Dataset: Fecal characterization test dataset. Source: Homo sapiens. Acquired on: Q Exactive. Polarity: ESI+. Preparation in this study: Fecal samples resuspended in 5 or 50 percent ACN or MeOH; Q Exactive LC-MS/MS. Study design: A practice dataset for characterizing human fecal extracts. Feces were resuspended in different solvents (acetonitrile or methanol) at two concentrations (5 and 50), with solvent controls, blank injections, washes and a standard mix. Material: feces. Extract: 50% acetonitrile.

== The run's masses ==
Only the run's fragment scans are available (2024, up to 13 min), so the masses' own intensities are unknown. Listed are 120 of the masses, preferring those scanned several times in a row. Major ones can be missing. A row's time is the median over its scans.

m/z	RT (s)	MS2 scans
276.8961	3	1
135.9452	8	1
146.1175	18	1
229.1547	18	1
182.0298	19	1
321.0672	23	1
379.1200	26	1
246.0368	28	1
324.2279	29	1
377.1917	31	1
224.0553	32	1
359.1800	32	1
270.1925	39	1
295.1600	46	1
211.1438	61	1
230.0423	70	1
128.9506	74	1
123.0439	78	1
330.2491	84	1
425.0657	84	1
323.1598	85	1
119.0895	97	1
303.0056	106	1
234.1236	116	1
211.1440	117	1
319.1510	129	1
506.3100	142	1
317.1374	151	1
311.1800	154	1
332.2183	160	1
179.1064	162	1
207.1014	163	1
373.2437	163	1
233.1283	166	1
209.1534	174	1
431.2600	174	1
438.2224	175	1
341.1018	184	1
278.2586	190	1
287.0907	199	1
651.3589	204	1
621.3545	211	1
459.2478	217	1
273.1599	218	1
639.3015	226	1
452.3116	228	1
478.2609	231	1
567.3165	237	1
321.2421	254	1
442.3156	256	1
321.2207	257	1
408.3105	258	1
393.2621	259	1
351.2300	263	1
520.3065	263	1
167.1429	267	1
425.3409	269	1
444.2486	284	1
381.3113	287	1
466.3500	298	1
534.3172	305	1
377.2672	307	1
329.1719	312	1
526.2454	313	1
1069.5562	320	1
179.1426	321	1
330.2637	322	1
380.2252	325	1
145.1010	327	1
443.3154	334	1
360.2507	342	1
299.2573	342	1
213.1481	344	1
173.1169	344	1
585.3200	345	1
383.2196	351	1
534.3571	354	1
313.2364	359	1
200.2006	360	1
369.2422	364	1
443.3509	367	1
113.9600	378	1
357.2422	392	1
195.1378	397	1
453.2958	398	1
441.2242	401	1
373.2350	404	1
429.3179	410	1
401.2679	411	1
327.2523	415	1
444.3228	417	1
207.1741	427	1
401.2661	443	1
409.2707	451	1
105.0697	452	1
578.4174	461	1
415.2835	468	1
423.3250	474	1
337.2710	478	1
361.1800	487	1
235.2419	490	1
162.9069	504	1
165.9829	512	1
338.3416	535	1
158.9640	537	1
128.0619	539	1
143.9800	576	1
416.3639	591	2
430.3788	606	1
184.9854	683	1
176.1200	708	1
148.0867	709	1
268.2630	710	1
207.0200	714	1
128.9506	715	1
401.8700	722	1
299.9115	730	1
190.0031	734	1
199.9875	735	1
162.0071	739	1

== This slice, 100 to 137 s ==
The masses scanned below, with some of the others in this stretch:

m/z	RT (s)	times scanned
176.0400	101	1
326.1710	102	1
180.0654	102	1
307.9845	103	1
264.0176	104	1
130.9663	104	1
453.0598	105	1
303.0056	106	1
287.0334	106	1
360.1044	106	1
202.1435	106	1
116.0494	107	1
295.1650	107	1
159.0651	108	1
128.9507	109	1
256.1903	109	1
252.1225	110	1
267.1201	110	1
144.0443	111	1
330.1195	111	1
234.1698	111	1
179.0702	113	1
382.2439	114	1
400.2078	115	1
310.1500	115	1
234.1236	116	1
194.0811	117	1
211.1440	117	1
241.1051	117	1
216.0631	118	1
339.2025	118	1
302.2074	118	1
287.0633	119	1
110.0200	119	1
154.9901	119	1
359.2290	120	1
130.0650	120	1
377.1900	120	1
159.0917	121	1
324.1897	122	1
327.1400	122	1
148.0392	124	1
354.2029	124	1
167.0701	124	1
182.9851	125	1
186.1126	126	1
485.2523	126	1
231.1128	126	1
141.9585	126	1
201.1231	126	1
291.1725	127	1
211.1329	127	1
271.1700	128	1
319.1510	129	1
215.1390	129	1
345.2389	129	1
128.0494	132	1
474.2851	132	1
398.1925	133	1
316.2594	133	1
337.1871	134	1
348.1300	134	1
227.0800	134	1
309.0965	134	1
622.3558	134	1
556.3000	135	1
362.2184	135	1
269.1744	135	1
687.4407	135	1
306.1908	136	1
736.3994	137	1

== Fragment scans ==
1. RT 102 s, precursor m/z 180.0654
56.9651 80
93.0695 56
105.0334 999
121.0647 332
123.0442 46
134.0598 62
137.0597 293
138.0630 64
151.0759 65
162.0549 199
Likely formula C9H9NO3 ([M+H]+, ion C9H10NO3+).
Peaks:
  93.0695 C7H9+
  105.0334 C7H5O+
  121.0647 C8H9O+
  123.0442 C7H7O2+
  134.0598 C8H8NO+
  137.0597 C8H9O2+
  162.0549 C9H8NO2+
Structure candidates for C9H9NO3 [M+H]+, most likely first:
  Hippuric acid, O=C(O)CNC(=O)c1ccccc1: 0.44
  none of these: 0.56

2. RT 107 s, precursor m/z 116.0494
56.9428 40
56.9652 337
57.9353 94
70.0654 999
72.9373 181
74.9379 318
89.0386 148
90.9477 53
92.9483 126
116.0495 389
Best ion formula, uncertain: C8H6N+. Another ion of the same compound would help confirm this. Some main peaks are unassigned, so the spectrum may be mixed.

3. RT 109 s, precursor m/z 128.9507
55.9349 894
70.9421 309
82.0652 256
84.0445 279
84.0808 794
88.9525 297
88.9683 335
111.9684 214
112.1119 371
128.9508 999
Unknown.

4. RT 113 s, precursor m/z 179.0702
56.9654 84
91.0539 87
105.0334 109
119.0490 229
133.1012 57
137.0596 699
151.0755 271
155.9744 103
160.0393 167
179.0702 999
Ion formula C10H11O3+; adduct and structure open.
Peaks:
  91.0539 C7H7+
  105.0334 C7H5O+
  119.0490 C8H7O+
  137.0596 C8H9O2+
  151.0755 C9H11O2+
  179.0702 C10H11O3+ (precursor)

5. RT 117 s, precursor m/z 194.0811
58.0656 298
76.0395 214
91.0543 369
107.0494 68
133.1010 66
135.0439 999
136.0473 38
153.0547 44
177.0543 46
Likely Phenylacetylglycine, O=C(O)CNC(=O)Cc1ccccc1 (C10H11NO3, [M+H]+). Class: Carboxylic acids and derivatives.
Peaks:
  58.0656 C3H8N+
  76.0395 C2H6NO2+
  91.0543 C7H7+ benzyl/tropylium
  107.0494 C7H7O+
  135.0439 C8H7O2+
  153.0547 C8H9O3+
  177.0543 C10H9O3+
Structure candidates for C10H11NO3 [M+H]+, most likely first:
  Phenylacetylglycine, O=C(O)CNC(=O)Cc1ccccc1: 0.86
  none of these: 0.14

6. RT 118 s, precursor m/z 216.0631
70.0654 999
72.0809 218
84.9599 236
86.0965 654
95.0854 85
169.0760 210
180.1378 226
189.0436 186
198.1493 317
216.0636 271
Comes out with scan 5, and together they fit one molecule, C10H11NO3, as [M+H]+ there and [M+Na]+ here. So this ion is probably C10H11NNaO3+.

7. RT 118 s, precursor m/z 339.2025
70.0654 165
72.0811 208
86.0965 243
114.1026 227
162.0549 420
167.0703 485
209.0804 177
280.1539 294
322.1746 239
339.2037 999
Likely formula C16H26N4O4 ([M+H]+, ion C16H27N4O4+).
Peaks:
  70.0654 C4H8N+
  72.0811 C4H10N+
  86.0965 C5H12N+
  114.1026 C5H12N3+
  162.0549 C9H8NO2+
  167.0703 C9H11O3+
  209.0804 C11H13O4+
  280.1539 C15H22NO4+
  339.2037 C16H27N4O4+ (precursor)
Structure candidates for C16H26N4O4 [M+H]+, most likely first:
  COc1cc(CCC(=O)NCCCCN=C(N)N)cc(OC)c1O (in silico): 0.12
  none of these: 0.88

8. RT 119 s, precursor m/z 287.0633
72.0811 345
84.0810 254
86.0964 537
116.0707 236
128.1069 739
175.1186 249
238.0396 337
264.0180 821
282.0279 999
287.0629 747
By mass alone: 116.0707 C5H10NO2+, 86.0964 C5H12N+, 84.0810 C5H10N+, 72.0811 C4H10N+. Commonly read as 86.0964 (leucine or isoleucine immonium), 84.0810 (lysine or pipecolate immonium), though other structures fit.

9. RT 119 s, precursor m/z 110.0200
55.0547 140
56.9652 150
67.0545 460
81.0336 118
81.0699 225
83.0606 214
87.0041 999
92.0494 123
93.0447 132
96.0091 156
Reads as inorganic or metal-containing ion. A better scan would help confirm this.

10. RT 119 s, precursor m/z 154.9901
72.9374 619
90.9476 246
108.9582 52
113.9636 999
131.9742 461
Reads as inorganic or metal-containing ion.

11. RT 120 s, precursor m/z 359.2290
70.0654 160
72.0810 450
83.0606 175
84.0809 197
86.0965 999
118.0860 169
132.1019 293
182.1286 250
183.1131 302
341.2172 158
Tentatively Gln-Val-Leu, CC(C)CC(NC(=O)C(NC(=O)C(N)CCC(N)=O)C(C)C)C(=O)O or a related isomer (C16H30N4O5, [M+H]+).
Peaks:
  70.0654 C4H8N+
  72.0810 C4H10N+
  83.0606 C4H7N2+
  84.0809 C5H10N+
  86.0965 C5H12N+
  118.0860 C5H12NO2+
  132.1019 C6H14NO2+
  182.1286 C9H16N3O+
  183.1131 C9H15N2O2+
  341.2172 C16H29N4O4+
Structure candidates for C16H30N4O5 [M+H]+, most likely first:
  Gln-Val-Leu, CC(C)CC(NC(=O)C(NC(=O)C(N)CCC(N)=O)C(C)C)C(=O)O: 0.17
  Gln-Val-Ile, CCC(C)C(NC(=O)C(NC(=O)C(N)CCC(N)=O)C(C)C)C(=O)O: 0.10
  Gln-Leu-Val, CC(C)CC(NC(=O)C(N)CCC(N)=O)C(=O)NC(C(=O)O)C(C)C: 0.05
  none of these: 0.68

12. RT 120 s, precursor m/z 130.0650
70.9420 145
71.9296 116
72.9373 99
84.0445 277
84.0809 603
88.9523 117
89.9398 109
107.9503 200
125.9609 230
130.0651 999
Best ion formula, uncertain: C9H8N+. The call may need more than this one scan. Some main peaks are unassigned, so the spectrum may be mixed.

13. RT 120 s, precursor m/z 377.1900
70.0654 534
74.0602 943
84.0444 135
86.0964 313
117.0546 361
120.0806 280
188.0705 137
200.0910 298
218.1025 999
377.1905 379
Likely formula C16H28N2O8 ([M+H]+, ion C16H29N2O8+).
Peaks:
  70.0654 C4H8N+
  74.0602 C3H8NO+
  84.0444 C4H6NO+
  86.0964 C5H12N+
  117.0546 C5H9O3+
  120.0806 C8H10N+
  188.0705 C11H10NO2+
  200.0910 C9H14NO4+
  218.1025 C9H16NO5+
  377.1905 C16H29N2O8+ (precursor)

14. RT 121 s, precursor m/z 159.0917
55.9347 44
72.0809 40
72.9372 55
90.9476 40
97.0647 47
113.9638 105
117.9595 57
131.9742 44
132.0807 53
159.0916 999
Best ion formula, uncertain: C10H11N2+. The call may need more than this one scan.

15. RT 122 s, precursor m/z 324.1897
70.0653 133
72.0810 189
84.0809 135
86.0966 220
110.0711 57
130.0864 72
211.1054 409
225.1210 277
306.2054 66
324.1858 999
By mass alone: 130.0864 C6H12NO2+, 110.0711 C5H8N3+, 86.0966 C5H12N+, 84.0809 C5H10N+, 72.0810 C4H10N+, 70.0653 C4H8N+. Commonly read as 86.0966 (leucine or isoleucine immonium), 84.0809 (lysine or pipecolate immonium), 70.0653 (proline immonium), though other structures fit.

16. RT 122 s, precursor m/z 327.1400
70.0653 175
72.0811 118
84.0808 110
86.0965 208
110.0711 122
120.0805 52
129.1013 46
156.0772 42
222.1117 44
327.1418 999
Tentative formulas, best first: C12H19N6O5+, score 0.32. By mass alone: 120.0805 C8H10N+, 110.0711 C5H8N3+, 86.0965 C5H12N+, 84.0808 C5H10N+, 72.0811 C4H10N+, 70.0653 C4H8N+. Commonly read as 120.0805 (phenylalanine immonium), 110.0711 (histidine immonium), 86.0965 (leucine or isoleucine immonium), though other structures fit.

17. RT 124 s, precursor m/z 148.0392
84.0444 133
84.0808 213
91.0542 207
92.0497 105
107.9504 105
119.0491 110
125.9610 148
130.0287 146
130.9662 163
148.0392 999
Likely formula C8H5NO2 ([M+H]+, ion C8H6NO2+).

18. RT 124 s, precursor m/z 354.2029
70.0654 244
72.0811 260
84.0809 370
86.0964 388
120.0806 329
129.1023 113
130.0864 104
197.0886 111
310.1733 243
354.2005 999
Tentative formulas, best first: C17H28N3O5+, score 0.23. By mass alone: 130.0864 C6H12NO2+, 129.1023 C6H13N2O+, 120.0806 C8H10N+, 86.0964 C5H12N+, 84.0809 C5H10N+, 72.0811 C4H10N+, 70.0654 C4H8N+. Commonly read as 120.0806 (phenylalanine immonium), 86.0964 (leucine or isoleucine immonium), 84.0809 (lysine or pipecolate immonium), though other structures fit.

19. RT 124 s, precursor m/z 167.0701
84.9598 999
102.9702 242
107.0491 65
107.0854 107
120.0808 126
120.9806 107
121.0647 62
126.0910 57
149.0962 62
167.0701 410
By mass alone: 121.0647 C8H9O+, 107.0854 C8H11+, 107.0491 C7H7O+.

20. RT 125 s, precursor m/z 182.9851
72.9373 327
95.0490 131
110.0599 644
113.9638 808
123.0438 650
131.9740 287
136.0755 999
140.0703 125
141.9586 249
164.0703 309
Reads as iron adduct ion (FeC5H7N2O2+).

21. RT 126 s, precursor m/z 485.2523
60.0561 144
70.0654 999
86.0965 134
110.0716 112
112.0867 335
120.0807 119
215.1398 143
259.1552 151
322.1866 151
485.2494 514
[M+H]+ of C24H32N6O5; probably Arg-Phe-Tyr, NC(N)=NCCCC(N)C(=O)NC(Cc1ccccc1)C(=O)NC(Cc1ccc(O)cc1)C(=O)O or a near isomer.
Peaks:
  70.0654 C4H8N+
  86.0965 C5H12N+
  110.0716 C5H8N3+
  112.0867 C5H10N3+
  120.0807 C8H10N+
  215.1398 C10H19N2O3+
  259.1552 C14H19N4O+
  322.1866 C15H24N5O3+
  485.2494 C24H33N6O5+ (precursor)

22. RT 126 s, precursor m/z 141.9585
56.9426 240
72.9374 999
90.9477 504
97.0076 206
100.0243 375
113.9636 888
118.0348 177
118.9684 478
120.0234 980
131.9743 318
Reads as inorganic or metal-containing ion.

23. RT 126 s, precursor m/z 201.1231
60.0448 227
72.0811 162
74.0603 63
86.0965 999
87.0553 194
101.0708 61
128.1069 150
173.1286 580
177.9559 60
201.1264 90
Ion formula C9H17N2O3+; adduct and structure open.
Peaks:
  60.0448 C2H6NO+
  72.0811 C4H10N+
  74.0603 C3H8NO+
  86.0965 C5H12N+
  87.0553 C3H7N2O+
  101.0708 C4H9N2O+
  128.1069 C7H14NO+
  173.1286 C8H17N2O2+

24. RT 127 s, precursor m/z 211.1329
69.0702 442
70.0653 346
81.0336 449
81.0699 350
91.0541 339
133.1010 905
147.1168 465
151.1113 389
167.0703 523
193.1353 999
Precursor loses C2H4O2 to 151.1113, CH2O2 + H2O to 147.1168. By mass alone: 147.1168 C11H15+, 133.1010 C10H13+, 91.0541 C7H7+, 81.0699 C6H9+, 81.0336 C5H5O+, 69.0702 C5H9+. Commonly read as 91.0541 (benzyl or tropylium), though other structures fit.

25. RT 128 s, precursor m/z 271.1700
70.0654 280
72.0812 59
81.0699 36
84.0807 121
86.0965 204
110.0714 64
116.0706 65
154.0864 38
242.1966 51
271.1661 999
By mass alone: 110.0714 C5H8N3+, 86.0965 C5H12N+, 84.0807 C5H10N+, 81.0699 C6H9+, 72.0812 C4H10N+, 70.0654 C4H8N+. Commonly read as 110.0714 (histidine immonium), 86.0965 (leucine or isoleucine immonium), 84.0807 (lysine or pipecolate immonium), though other structures fit.

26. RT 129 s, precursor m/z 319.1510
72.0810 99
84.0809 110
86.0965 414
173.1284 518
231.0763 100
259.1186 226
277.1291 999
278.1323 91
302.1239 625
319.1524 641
Best ion formula, uncertain: C14H19N6O3+. A better scan would help confirm this.
Peaks:
  72.0810 C4H10N+
  84.0809 C5H10N+
  86.0965 C5H12N+
  231.0763 C12H11N2O3+
  259.1186 C13H15N4O2+
  277.1291 C13H17N4O3+
  302.1239 C14H16N5O3+
  319.1524 C14H19N6O3+ (precursor)

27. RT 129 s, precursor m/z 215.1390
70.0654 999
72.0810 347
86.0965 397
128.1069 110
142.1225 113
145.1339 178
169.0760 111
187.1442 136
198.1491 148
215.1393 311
Likely formula C10H18N2O3 ([M+H]+, ion C10H19N2O3+).
Peaks:
  70.0654 C4H8N+
  72.0810 C4H10N+
  86.0965 C5H12N+
  128.1069 C7H14NO+
  142.1225 C8H16NO+
  145.1339 C7H17N2O+
  187.1442 C9H19N2O2+
  215.1393 C10H19N2O3+ (precursor)
Structure candidates for C10H18N2O3 [M+H]+, most likely first:
  H-Pro-Val-OH, CC(C)C(NC(=O)C1CCCN1)C(=O)O: 0.11
  none of these: 0.89

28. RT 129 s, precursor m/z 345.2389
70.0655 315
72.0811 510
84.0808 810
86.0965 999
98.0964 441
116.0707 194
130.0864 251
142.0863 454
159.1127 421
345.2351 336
Tentative formulas, best first: C17H33N2O5+, score 0.11. By mass alone: 159.1127 C7H15N2O2+, 142.0863 C7H12NO2+, 130.0864 C6H12NO2+, 116.0707 C5H10NO2+, 98.0964 C6H12N+, 86.0965 C5H12N+, 84.0808 C5H10N+, 72.0811 C4H10N+, 70.0655 C4H8N+. Commonly read as 86.0965 (leucine or isoleucine immonium), 84.0808 (lysine or pipecolate immonium), 70.0655 (proline immonium), though other structures fit.

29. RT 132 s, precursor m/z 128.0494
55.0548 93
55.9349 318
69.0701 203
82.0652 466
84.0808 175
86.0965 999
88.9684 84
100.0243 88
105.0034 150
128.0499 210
Best ion formula, uncertain: C9H6N+. Another ion of the same compound would help confirm this. Some main peaks are unassigned, so the spectrum may be mixed.

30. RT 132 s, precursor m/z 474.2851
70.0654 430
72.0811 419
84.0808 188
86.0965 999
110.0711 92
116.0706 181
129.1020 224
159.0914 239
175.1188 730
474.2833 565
By mass alone: 159.0914 C10H11N2+, 129.1020 C6H13N2O+, 116.0706 C5H10NO2+, 110.0711 C5H8N3+, 86.0965 C5H12N+, 84.0808 C5H10N+, 72.0811 C4H10N+, 70.0654 C4H8N+. Commonly read as 159.0914 (tryptophan immonium), 86.0965 (leucine or isoleucine immonium), 84.0808 (lysine or pipecolate immonium), though other structures fit.

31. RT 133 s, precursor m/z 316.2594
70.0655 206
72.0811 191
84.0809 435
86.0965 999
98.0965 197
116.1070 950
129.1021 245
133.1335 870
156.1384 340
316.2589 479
Tentative formulas, best first: C16H34N3O3+, score 0.87. If right, neutral C16H33N3O3, [M+H]+. If C16H34N3O3+: fragments: 156.1384 C9H18NO+, 133.1335 C6H17N2O+, 129.1021 C6H13N2O+, 116.1070 C6H14NO+, 98.0965 C6H12N+, 86.0965 C5H12N+, 84.0809 C5H10N+, 72.0811 C4H10N+, 70.0655 C4H8N+.

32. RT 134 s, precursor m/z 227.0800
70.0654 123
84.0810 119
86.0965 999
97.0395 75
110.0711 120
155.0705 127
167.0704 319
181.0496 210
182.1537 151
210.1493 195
By mass alone: 155.0705 C8H11O3+, 110.0711 C5H8N3+, 97.0395 C4H5N2O+, 86.0965 C5H12N+, 84.0810 C5H10N+, 70.0654 C4H8N+. Commonly read as 86.0965 (leucine or isoleucine immonium), though other structures fit.

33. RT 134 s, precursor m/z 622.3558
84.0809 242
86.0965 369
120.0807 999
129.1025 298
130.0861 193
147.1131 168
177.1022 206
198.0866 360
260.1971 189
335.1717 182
Likely formula C29H47N7O8 ([M+H]+, ion C29H48N7O8+). Class: Polypeptides.
Peaks:
  84.0809 C5H10N+
  86.0965 C5H12N+
  120.0807 C8H10N+
  129.1025 C6H13N2O+
  130.0861 C6H12NO2+
  147.1131 C6H15N2O2+
  177.1022 C10H13N2O+
  198.0866 C8H12N3O3+
  260.1971 C12H26N3O3+
  335.1717 C16H23N4O4+
Structure candidates for C29H47N7O8 [M+H]+, most likely first:
  CC(C)CC(NC(=O)C(Cc1ccccc1)NC(=O)CNC(=O)C(CO)NC(=O)C(C)N)C(=O)NC(CCCCN)C(=O)O (in silico): 0.11
  none of these: 0.89

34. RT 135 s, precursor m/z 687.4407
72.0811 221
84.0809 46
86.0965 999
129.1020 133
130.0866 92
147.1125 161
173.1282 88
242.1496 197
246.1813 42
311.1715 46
Likely formula C31H58N8O9 ([M+H]+, ion C31H59N8O9+). Class: Carboxylic acids and derivatives.
Peaks:
  72.0811 C4H10N+
  84.0809 C5H10N+
  86.0965 C5H12N+
  129.1020 C6H13N2O+
  130.0866 C6H12NO2+
  147.1125 C6H15N2O2+
  173.1282 C8H17N2O2+
  242.1496 C11H20N3O3+
  246.1813 C11H24N3O3+
Structure candidates for C31H58N8O9 [M+H]+, most likely first:
  CCC(C)C(N)C(=O)NC(CCC(N)=O)C(=O)NC(C(=O)NC(C(=O)NC(C(=O)NC(CCCCN)C(=O)O)C(C)C)C(C)O)C(C)C (in silico): 0.10
  none of these: 0.90

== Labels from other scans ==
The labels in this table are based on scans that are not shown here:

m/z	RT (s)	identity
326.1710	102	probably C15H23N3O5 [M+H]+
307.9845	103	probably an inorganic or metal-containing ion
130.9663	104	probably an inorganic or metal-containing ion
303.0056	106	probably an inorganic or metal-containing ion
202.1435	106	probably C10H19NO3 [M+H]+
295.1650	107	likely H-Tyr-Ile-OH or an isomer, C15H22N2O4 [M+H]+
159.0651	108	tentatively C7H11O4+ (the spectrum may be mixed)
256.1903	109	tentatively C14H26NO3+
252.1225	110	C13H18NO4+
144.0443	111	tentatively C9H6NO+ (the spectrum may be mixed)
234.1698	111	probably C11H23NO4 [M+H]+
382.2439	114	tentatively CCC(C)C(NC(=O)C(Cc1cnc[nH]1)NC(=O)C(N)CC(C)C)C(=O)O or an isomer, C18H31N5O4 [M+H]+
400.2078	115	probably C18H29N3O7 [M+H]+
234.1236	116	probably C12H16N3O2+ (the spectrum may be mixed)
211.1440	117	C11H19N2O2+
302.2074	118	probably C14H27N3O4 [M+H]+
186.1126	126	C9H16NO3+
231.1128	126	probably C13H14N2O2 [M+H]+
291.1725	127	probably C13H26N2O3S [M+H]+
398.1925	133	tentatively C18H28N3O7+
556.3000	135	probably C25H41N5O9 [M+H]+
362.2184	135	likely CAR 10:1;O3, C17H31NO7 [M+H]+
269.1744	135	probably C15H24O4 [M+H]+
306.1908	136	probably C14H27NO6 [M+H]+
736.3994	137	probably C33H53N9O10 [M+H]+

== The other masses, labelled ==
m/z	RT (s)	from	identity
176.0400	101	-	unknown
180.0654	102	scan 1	probably C9H9NO3 [M+H]+
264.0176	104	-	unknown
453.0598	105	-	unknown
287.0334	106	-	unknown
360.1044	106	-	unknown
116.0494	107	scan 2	tentatively C8H6N+ (the spectrum may be mixed)
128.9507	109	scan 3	unknown
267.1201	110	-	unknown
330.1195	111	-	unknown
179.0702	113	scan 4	C10H11O3+
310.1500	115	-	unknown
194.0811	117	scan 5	likely Phenylacetylglycine, C10H11NO3 [M+H]+
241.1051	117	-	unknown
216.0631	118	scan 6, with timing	probably [M+Na]+ of the molecule that gives 194.0811 (likely Phenylacetylglycine)
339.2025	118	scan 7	probably C16H26N4O4 [M+H]+
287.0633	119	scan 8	unknown
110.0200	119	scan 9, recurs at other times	probably an inorganic or metal-containing ion (perhaps background, or a peak's tail)
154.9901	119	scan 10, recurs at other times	probably an inorganic or metal-containing ion (perhaps background, or a peak's tail)
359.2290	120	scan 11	tentatively Gln-Val-Leu or an isomer, C16H30N4O5 [M+H]+
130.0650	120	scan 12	tentatively C9H8N+ (the spectrum may be mixed)
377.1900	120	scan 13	probably C16H28N2O8 [M+H]+
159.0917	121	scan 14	tentatively C10H11N2+
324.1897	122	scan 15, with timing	probably [M+Na]+ of the molecule that gives 302.2074 (C14H27N3O4)
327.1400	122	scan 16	unknown
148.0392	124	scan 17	probably C8H5NO2 [M+H]+
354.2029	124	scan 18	unknown
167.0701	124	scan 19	unknown
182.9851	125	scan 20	probably an iron adduct ion
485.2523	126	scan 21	likely Arg-Phe-Tyr or an isomer, C24H32N6O5 [M+H]+
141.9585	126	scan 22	probably an inorganic or metal-containing ion
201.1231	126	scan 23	C9H17N2O3+
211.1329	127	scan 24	unknown
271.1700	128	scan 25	unknown
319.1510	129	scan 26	tentatively C14H19N6O3+
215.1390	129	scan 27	probably C10H18N2O3 [M+H]+
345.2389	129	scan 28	unknown
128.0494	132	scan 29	tentatively C9H6N+ (the spectrum may be mixed)
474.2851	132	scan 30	unknown
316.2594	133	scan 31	unknown
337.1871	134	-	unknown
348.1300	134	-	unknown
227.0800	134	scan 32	unknown
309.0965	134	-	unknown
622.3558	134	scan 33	probably C29H47N7O8 [M+H]+
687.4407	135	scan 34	probably C31H58N8O9 [M+H]+

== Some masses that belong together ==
- At 117 s, 2 masses probably come from one molecule, likely Phenylacetylglycine (C10H11NO3): 194.0811 [M+H]+ and 216.0631 [M+Na]+.
- At 118 s, 2 masses probably come from one molecule, C14H27N3O4: 302.2074 [M+H]+ and 324.1897 [M+Na]+.